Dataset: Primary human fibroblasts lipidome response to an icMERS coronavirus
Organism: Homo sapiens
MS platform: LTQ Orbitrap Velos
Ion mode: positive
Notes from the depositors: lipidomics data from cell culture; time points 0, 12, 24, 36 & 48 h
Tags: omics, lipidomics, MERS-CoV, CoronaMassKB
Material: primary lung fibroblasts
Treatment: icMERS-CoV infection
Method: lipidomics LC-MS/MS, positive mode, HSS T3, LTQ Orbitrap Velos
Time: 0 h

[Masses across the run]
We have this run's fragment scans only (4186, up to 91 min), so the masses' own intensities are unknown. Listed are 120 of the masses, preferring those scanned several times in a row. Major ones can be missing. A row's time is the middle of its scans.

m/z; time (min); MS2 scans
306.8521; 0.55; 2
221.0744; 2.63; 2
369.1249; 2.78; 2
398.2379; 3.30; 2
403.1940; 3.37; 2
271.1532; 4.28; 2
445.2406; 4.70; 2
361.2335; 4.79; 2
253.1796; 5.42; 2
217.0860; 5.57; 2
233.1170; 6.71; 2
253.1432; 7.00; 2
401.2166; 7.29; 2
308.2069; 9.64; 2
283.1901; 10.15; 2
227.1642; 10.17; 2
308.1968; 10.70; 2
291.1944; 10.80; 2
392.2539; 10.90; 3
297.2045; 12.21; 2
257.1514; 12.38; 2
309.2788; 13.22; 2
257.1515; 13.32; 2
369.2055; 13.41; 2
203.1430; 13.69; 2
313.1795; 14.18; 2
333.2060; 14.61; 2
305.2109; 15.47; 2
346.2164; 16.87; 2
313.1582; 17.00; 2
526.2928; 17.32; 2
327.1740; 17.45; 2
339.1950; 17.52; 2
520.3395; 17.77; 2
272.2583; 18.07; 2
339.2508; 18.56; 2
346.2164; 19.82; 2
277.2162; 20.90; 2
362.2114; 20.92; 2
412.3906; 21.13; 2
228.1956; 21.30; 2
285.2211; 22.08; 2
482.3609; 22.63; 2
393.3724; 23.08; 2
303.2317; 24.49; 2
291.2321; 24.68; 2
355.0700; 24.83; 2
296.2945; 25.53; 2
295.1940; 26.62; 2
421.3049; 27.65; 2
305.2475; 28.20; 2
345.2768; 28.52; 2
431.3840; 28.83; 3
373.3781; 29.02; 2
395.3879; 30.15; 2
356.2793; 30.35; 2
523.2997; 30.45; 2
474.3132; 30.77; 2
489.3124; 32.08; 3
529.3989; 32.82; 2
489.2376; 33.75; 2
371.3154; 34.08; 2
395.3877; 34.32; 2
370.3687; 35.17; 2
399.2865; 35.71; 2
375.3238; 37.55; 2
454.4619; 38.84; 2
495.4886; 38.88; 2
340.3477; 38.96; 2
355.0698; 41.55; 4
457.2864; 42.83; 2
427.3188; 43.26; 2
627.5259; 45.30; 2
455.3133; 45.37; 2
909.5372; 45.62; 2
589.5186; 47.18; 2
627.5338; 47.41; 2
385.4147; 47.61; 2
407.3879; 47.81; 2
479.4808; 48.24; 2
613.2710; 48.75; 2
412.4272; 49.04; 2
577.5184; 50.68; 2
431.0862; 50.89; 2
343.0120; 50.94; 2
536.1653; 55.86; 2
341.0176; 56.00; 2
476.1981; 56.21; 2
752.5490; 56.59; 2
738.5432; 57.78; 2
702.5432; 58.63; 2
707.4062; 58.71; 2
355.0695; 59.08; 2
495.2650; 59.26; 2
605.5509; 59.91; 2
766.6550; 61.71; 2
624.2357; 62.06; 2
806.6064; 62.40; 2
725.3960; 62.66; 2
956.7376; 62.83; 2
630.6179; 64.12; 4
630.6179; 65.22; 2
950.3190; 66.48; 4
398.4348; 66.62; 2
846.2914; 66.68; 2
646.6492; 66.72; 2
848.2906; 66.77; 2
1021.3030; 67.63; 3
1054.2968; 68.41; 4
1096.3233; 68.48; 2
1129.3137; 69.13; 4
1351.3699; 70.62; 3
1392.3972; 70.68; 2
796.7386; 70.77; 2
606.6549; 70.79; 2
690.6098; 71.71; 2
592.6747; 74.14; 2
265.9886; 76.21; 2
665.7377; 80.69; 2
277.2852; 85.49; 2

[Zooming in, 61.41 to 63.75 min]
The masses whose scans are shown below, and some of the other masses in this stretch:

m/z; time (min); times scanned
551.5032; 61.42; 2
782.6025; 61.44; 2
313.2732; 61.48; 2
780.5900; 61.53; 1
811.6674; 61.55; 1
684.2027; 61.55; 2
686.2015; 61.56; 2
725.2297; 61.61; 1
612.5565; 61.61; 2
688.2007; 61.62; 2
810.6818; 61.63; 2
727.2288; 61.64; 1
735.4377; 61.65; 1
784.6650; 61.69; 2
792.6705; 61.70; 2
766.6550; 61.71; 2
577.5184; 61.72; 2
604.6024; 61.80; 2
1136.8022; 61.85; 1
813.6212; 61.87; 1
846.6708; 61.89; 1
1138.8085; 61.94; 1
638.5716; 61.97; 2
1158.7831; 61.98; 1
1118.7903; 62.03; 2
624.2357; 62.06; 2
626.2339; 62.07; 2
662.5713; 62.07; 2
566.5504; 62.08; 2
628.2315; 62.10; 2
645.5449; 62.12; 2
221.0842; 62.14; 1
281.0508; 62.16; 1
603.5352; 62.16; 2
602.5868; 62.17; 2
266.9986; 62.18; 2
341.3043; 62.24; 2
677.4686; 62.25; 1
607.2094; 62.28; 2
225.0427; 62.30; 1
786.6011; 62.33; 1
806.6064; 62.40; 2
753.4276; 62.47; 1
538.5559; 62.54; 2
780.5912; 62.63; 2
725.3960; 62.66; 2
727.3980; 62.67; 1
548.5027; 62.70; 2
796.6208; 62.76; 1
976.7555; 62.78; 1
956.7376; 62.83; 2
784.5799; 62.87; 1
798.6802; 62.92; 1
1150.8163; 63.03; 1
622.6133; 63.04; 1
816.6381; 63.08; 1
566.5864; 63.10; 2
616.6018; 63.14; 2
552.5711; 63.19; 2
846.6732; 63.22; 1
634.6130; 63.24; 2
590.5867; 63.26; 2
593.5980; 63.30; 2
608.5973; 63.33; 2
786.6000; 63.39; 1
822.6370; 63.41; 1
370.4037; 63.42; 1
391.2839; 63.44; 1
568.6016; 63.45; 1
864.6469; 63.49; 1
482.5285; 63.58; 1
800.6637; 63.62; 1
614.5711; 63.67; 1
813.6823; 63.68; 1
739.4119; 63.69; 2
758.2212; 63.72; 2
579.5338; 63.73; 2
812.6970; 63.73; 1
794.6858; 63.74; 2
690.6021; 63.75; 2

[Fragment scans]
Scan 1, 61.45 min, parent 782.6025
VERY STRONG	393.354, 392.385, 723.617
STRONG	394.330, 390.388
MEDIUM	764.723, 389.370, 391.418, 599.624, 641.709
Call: Ion formula probably C45H85NO7P+. This scan alone may not settle the call.

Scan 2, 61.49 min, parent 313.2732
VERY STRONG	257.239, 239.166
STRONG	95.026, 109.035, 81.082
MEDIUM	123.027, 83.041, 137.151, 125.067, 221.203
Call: Composition C19H37O3+; not identified further. This scan alone may not settle the call. Much of the strong signal is not assigned to this ion.

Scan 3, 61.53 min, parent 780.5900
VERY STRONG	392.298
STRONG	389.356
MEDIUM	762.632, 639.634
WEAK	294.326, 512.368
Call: Composition C45H83NO7P+; not identified further. This scan alone may not settle the call.

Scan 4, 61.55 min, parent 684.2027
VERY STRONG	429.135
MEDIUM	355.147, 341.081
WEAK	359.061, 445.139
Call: Likely siloxane background ion. This scan alone may not settle the call. Estimated probability 0.93.

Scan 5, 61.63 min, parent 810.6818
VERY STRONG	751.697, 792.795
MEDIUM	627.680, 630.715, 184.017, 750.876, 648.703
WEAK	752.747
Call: Ion formula probably C48H92NO8+. This scan alone may not settle the call. Much of the strong signal is not assigned to this ion.

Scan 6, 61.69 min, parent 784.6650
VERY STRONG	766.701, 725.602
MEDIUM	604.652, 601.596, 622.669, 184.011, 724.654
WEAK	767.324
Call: Composition C46H90NO8+; not identified further. This scan alone may not settle the call. Much of the strong signal is not assigned to this ion.

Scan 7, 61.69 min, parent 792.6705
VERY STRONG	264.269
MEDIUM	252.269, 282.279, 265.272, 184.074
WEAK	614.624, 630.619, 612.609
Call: Probably HexCer 42:2;O2, C48H91NO8, as [M+H-H2O]+. Estimated probability 0.81.
Assigned peaks: 614.624 = C42H80NO+ | 282.279 = C18H36NO+ | 264.269 = C18H34N+ | 252.269 = C17H34N+

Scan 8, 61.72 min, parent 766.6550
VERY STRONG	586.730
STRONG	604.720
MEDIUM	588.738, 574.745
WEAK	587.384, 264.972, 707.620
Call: Composition C46H88NO7+; not identified further. This scan alone may not settle the call. Much of the strong signal is not assigned to this ion.

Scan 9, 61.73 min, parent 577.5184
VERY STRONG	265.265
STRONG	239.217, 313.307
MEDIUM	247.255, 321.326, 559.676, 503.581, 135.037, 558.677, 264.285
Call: Composition C37H69O4+; not identified further. This scan alone may not settle the call.

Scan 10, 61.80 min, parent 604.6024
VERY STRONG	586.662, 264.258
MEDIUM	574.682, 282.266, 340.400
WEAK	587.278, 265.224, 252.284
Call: Ion formula probably C40H78NO2+. Much of the strong signal is not assigned to this ion.

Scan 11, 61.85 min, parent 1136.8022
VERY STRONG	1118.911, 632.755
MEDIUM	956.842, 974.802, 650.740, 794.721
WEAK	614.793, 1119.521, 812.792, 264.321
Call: Ion formula probably C60H114NO18+. This ion alone may not settle the call. Much of the strong signal is not assigned to this ion.

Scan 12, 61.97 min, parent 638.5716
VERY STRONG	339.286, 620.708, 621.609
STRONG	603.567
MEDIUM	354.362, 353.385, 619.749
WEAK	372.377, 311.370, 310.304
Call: Composition C39H76NO5+; not identified further. Much of the strong signal is not assigned to this ion.

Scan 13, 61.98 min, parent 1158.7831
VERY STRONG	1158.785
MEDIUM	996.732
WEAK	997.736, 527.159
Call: [M+Na]+ of C60H113NO18; a weak lead is CCCCCCCCCCCCCC=CC(O)C(COC1OC(CO)C(O)C(OC2OC(CO)C(O)C(O)C2O)C1OC1OC(CO)C(O)C(O)C1O)NC(=O)CCCCCCCCCCCCCCCCCCCCCCC or something close to it. Estimated probability 0.52. Likely class: Sphingolipids.
Assigned peaks: 1158.785 = precursor | 996.732 = C54H103NNaO13+
Chance of each structure for C60H113NO18 [M+Na]+: CCCCCCCCCCCCCC=CC(O)C(COC1OC(CO)C(O)C(OC2OC(CO)C(O)C(O)C2O)C1OC1OC(CO)C(O)C(O)C1O)NC(=O)CCCCCCCCCCCCCCCCCCCCCCC 0.33 | CCCCCCCCCCCCCC=CC(O)C(COC1OC(COC2OC(CO)C(OC3OC(CO)C(O)C(O)C3O)C(O)C2O)C(O)C(O)C1O)NC(=O)CCCCCCCCCCCCCCCCCCCCCCC 0.09 | CCCCCCCCCCCCCC=CC(O)C(COC1OC(CO)C(OC2OC(CO)C(OC3OC(CO)C(O)C(O)C3O)C(O)C2O)C(O)C1O)NC(=O)CCCCCCCCCCCCCCCCCCCCCCC 0.07 | iGb3Cer d18:1/24:0, CCCCCCCCCCCCCC=CC(O)C(COC1OC(CO)C(OC2OC(CO)C(O)C(OC3OC(CO)C(O)C(O)C3O)C2O)C(O)C1O)NC(=O)CCCCCCCCCCCCCCCCCCCCCCC 0.05 | other 0.46

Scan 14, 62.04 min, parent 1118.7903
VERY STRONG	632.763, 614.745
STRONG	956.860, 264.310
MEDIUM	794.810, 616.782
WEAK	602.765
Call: Composition C60H112NO17+; not identified further. This scan alone may not settle the call. Much of the strong signal is not assigned to this ion.

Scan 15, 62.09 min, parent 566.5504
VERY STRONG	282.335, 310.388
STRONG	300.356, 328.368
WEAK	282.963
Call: Composition C36H72NO3+; not identified further. This scan alone may not settle the call. Much of the strong signal is not assigned to this ion.

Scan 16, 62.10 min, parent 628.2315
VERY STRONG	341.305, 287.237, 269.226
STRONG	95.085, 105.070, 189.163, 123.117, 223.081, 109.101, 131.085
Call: Fragments with one fitting formula: 131.085 C10H11+, 123.117 C9H15+, 109.101 C8H13+, 105.070 C8H9+, 95.085 C7H11+.

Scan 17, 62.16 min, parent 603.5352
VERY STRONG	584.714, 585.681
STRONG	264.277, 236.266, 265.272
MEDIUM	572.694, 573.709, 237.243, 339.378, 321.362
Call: Ion formula probably C39H71O4+. This scan alone may not settle the call. Much of the strong signal is not assigned to this ion.

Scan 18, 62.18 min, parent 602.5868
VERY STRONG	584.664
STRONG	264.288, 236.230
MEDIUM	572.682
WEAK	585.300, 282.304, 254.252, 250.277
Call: Composition C40H76NO2+; not identified further. This scan alone may not settle the call. Much of the strong signal is not assigned to this ion.

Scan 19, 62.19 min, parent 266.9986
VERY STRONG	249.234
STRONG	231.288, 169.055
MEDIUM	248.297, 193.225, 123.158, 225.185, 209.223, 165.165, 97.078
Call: Unknown.

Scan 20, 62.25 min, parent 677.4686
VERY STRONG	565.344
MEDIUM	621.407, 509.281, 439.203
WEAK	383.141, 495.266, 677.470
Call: Ion formula probably C43H66O4P+. Estimated probability 0.52.
Assigned peaks: 677.470 = precursor | 621.407 = C39H58O4P+ | 565.344 = C35H50O4P+ | 509.281 = C31H42O4P+ | 439.203 = C26H32O4P+

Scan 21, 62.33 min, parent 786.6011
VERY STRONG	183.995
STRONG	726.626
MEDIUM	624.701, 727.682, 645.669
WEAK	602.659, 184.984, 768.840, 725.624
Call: Ion formula probably C44H85NO8P+. This scan alone may not settle the call. Estimated probability 0.75.
Assigned peaks: 602.659 = C42H84N+

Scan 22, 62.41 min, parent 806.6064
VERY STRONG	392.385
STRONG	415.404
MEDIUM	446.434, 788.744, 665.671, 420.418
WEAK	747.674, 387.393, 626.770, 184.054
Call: Composition C47H85NO7P+; not identified further. This scan alone may not settle the call.

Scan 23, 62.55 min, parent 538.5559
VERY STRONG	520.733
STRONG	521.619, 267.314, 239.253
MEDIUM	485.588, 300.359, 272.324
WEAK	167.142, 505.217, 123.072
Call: Composition C35H72NO2+; not identified further. This scan alone may not settle the call. Much of the strong signal is not assigned to this ion.

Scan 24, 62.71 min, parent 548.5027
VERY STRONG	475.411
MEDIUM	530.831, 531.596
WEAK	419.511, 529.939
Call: Ion formula probably C35H66NO3+. This scan alone may not settle the call.

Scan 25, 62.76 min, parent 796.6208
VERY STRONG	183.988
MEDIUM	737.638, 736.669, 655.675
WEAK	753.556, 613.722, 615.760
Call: Ion formula probably C46H87NO7P+. This scan alone may not settle the call.

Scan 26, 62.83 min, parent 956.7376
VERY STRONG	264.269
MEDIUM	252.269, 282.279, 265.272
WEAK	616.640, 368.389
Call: A weak lead: Hex2Cer 42:1;O2, C54H103NO13, [M+H-H2O]+. Estimated probability 0.67.
Assigned peaks: 616.640 = C42H82NO+ | 282.279 = C18H36NO+ | 264.269 = C18H34N+ | 252.269 = C17H34N+

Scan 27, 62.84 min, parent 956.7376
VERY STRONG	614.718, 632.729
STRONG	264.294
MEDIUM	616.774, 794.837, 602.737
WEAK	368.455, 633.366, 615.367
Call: Composition C54H102NO12+; not identified further. This scan alone may not settle the call.

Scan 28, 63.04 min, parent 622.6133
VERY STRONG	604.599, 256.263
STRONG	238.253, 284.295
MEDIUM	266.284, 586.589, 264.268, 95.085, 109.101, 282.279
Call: Composition C40H80NO3+; not identified further. Estimated probability 1.00. Likely class: Sphingolipids.
Assigned peaks: 586.589 = C40H76NO+ | 284.295 = C18H38NO+ | 282.279 = C18H36NO+ | 266.284 = C18H36N+ | 264.268 = C18H34N+ | 256.263 = C16H34NO+ | 238.253 = C16H32N+ | 109.101 = C8H13+ | 95.085 = C7H11+

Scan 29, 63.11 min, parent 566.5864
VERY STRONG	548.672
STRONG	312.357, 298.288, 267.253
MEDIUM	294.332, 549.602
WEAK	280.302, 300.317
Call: Composition C37H76NO2+; not identified further. This scan alone may not settle the call. Much of the strong signal is not assigned to this ion.

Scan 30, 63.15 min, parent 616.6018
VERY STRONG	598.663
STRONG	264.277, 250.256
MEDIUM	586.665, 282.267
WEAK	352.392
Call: Composition C41H78NO2+; not identified further. This scan alone may not settle the call. Much of the strong signal is not assigned to this ion.

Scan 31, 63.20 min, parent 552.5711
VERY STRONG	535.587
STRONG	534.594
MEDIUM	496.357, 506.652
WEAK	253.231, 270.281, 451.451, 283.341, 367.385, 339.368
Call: Ion formula probably C36H74NO2+. This scan alone may not settle the call. Much of the strong signal is not assigned to this ion.

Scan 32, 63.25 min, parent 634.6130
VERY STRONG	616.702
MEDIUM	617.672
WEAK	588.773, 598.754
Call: Composition C41H80NO3+; not identified further. This scan alone may not settle the call. Much of the strong signal is not assigned to this ion.

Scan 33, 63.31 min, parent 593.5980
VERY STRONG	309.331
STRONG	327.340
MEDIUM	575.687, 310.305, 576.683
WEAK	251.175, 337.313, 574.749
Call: Composition C38H77N2O2+; not identified further. This scan alone may not settle the call. Much of the strong signal is not assigned to this ion.

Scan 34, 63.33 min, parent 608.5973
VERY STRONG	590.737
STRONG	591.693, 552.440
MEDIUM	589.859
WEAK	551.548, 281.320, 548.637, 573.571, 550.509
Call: Ion formula probably C39H78NO3+. Much of the strong signal is not assigned to this ion.

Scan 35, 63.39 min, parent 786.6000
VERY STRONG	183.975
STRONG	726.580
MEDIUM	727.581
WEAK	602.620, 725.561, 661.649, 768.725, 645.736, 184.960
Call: Ion formula probably C44H85NO8P+.

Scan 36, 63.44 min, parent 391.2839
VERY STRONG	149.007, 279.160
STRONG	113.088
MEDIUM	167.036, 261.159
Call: Likely formula C24H38O4 ([M+H]+, ion C24H39O4+). Much of the strong signal is not assigned to this ion.

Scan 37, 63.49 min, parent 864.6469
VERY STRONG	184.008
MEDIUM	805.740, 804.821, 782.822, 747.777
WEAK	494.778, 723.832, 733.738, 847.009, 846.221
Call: Ion formula probably C50H91NO8P+. Estimated probability 0.72.

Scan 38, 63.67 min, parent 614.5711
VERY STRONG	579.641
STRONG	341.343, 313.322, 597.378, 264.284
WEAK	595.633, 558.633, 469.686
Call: Composition C37H76NO5+; not identified further. This scan alone may not settle the call. Much of the strong signal is not assigned to this ion.

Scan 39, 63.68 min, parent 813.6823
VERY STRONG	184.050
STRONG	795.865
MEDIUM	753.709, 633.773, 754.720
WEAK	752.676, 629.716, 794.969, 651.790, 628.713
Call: Probably SM 42:2;O2, C47H93N2O6P, as [M+H]+. This scan alone may not settle the call. Estimated probability 0.82.

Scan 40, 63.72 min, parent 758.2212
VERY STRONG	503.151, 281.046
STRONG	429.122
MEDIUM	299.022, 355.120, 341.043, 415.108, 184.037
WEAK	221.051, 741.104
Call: Likely siloxane background ion. This scan alone may not settle the call. Estimated probability 0.93.

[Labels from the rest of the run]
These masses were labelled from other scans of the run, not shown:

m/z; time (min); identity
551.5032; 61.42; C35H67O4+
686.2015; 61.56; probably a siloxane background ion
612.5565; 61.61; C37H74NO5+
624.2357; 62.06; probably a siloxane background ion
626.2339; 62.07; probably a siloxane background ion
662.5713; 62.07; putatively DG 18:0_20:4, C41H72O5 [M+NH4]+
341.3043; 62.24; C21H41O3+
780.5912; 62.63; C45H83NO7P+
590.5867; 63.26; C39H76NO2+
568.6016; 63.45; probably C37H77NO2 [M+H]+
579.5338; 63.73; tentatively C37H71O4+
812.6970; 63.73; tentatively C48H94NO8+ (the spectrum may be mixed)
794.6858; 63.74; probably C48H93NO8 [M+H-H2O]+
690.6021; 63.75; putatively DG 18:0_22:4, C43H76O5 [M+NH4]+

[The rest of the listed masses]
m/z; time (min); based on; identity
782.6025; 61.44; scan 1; tentatively C45H85NO7P+
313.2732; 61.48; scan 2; probably C19H37O3+ (the spectrum may be mixed)
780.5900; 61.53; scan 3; probably C45H83NO7P+
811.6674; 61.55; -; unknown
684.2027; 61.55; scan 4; probably a siloxane background ion
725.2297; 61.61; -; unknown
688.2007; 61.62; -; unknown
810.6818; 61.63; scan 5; tentatively C48H92NO8+ (the spectrum may be mixed)
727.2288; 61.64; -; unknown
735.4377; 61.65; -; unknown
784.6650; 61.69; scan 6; probably C46H90NO8+ (the spectrum may be mixed)
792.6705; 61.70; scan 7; likely HexCer 42:2;O2, C48H91NO8 [M+H-H2O]+
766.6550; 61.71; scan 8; probably C46H88NO7+ (the spectrum may be mixed)
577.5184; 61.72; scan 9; probably C37H69O4+
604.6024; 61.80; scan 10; tentatively C40H78NO2+ (the spectrum may be mixed)
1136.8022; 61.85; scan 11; tentatively C60H114NO18+ (the spectrum may be mixed)
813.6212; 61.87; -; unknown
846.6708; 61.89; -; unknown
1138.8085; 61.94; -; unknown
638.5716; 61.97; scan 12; probably C39H76NO5+ (the spectrum may be mixed)
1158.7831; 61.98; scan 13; tentatively CCCCCCCCCCCCCC=CC(O)C(COC1OC(CO)C(O)C(OC2OC(CO)C(O)C(O)C2O)C1OC1OC(CO)C(O)C(O)C1O)NC(=O)CCCCCCCCCCCCCCCCCCCCCCC or an isomer, C60H113NO18 [M+Na]+
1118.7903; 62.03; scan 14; probably C60H112NO17+ (the spectrum may be mixed)
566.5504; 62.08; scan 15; probably C36H72NO3+ (the spectrum may be mixed)
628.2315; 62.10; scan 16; unknown
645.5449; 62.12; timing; probably [M+H]+ of the molecule that gives 662.5713 (putatively DG 18:0_20:4)
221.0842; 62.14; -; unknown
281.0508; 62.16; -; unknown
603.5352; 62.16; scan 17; tentatively C39H71O4+ (the spectrum may be mixed)
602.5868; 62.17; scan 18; probably C40H76NO2+ (the spectrum may be mixed)
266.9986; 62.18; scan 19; unknown
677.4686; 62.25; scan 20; tentatively C43H66O4P+
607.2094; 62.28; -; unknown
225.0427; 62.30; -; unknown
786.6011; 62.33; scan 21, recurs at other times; tentatively C44H85NO8P+ (perhaps background, or a peak's tail)
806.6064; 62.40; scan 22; probably C47H85NO7P+
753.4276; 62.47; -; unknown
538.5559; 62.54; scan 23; probably C35H72NO2+ (the spectrum may be mixed)
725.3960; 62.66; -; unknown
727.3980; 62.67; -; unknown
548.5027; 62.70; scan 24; tentatively C35H66NO3+
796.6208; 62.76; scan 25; tentatively C46H87NO7P+
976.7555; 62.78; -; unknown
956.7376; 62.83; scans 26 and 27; tentatively Hex2Cer 42:1;O2, C54H103NO13 [M+H-H2O]+
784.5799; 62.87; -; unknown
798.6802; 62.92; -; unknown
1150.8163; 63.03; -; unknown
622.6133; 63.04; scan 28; C40H80NO3+
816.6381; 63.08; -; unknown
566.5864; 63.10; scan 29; probably C37H76NO2+ (the spectrum may be mixed)
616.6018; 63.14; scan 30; probably C41H78NO2+ (the spectrum may be mixed)
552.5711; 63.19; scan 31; tentatively C36H74NO2+ (the spectrum may be mixed)
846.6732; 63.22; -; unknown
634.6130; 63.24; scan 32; probably C41H80NO3+ (the spectrum may be mixed)
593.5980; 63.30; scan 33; probably C38H77N2O2+ (the spectrum may be mixed)
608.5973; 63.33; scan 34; tentatively C39H78NO3+ (the spectrum may be mixed)
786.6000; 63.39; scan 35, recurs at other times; tentatively C44H85NO8P+ (perhaps background, or a peak's tail)
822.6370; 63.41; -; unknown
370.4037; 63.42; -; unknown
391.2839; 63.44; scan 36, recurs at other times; probably C24H38O4 [M+H]+ (the spectrum may be mixed) (perhaps background, or a peak's tail)
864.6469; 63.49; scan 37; tentatively C50H91NO8P+
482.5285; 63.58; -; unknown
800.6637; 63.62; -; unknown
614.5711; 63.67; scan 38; probably C37H76NO5+ (the spectrum may be mixed)
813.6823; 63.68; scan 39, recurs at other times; likely SM 42:2;O2, C47H93N2O6P [M+H]+ (perhaps background, or a peak's tail)
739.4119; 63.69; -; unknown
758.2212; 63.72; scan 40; probably a siloxane background ion

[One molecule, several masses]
- At 62.07 min, 2 masses probably come from one molecule, putatively DG 18:0_20:4 (C41H72O5): 662.5713 [M+NH4]+ and 645.5449 [M+H]+.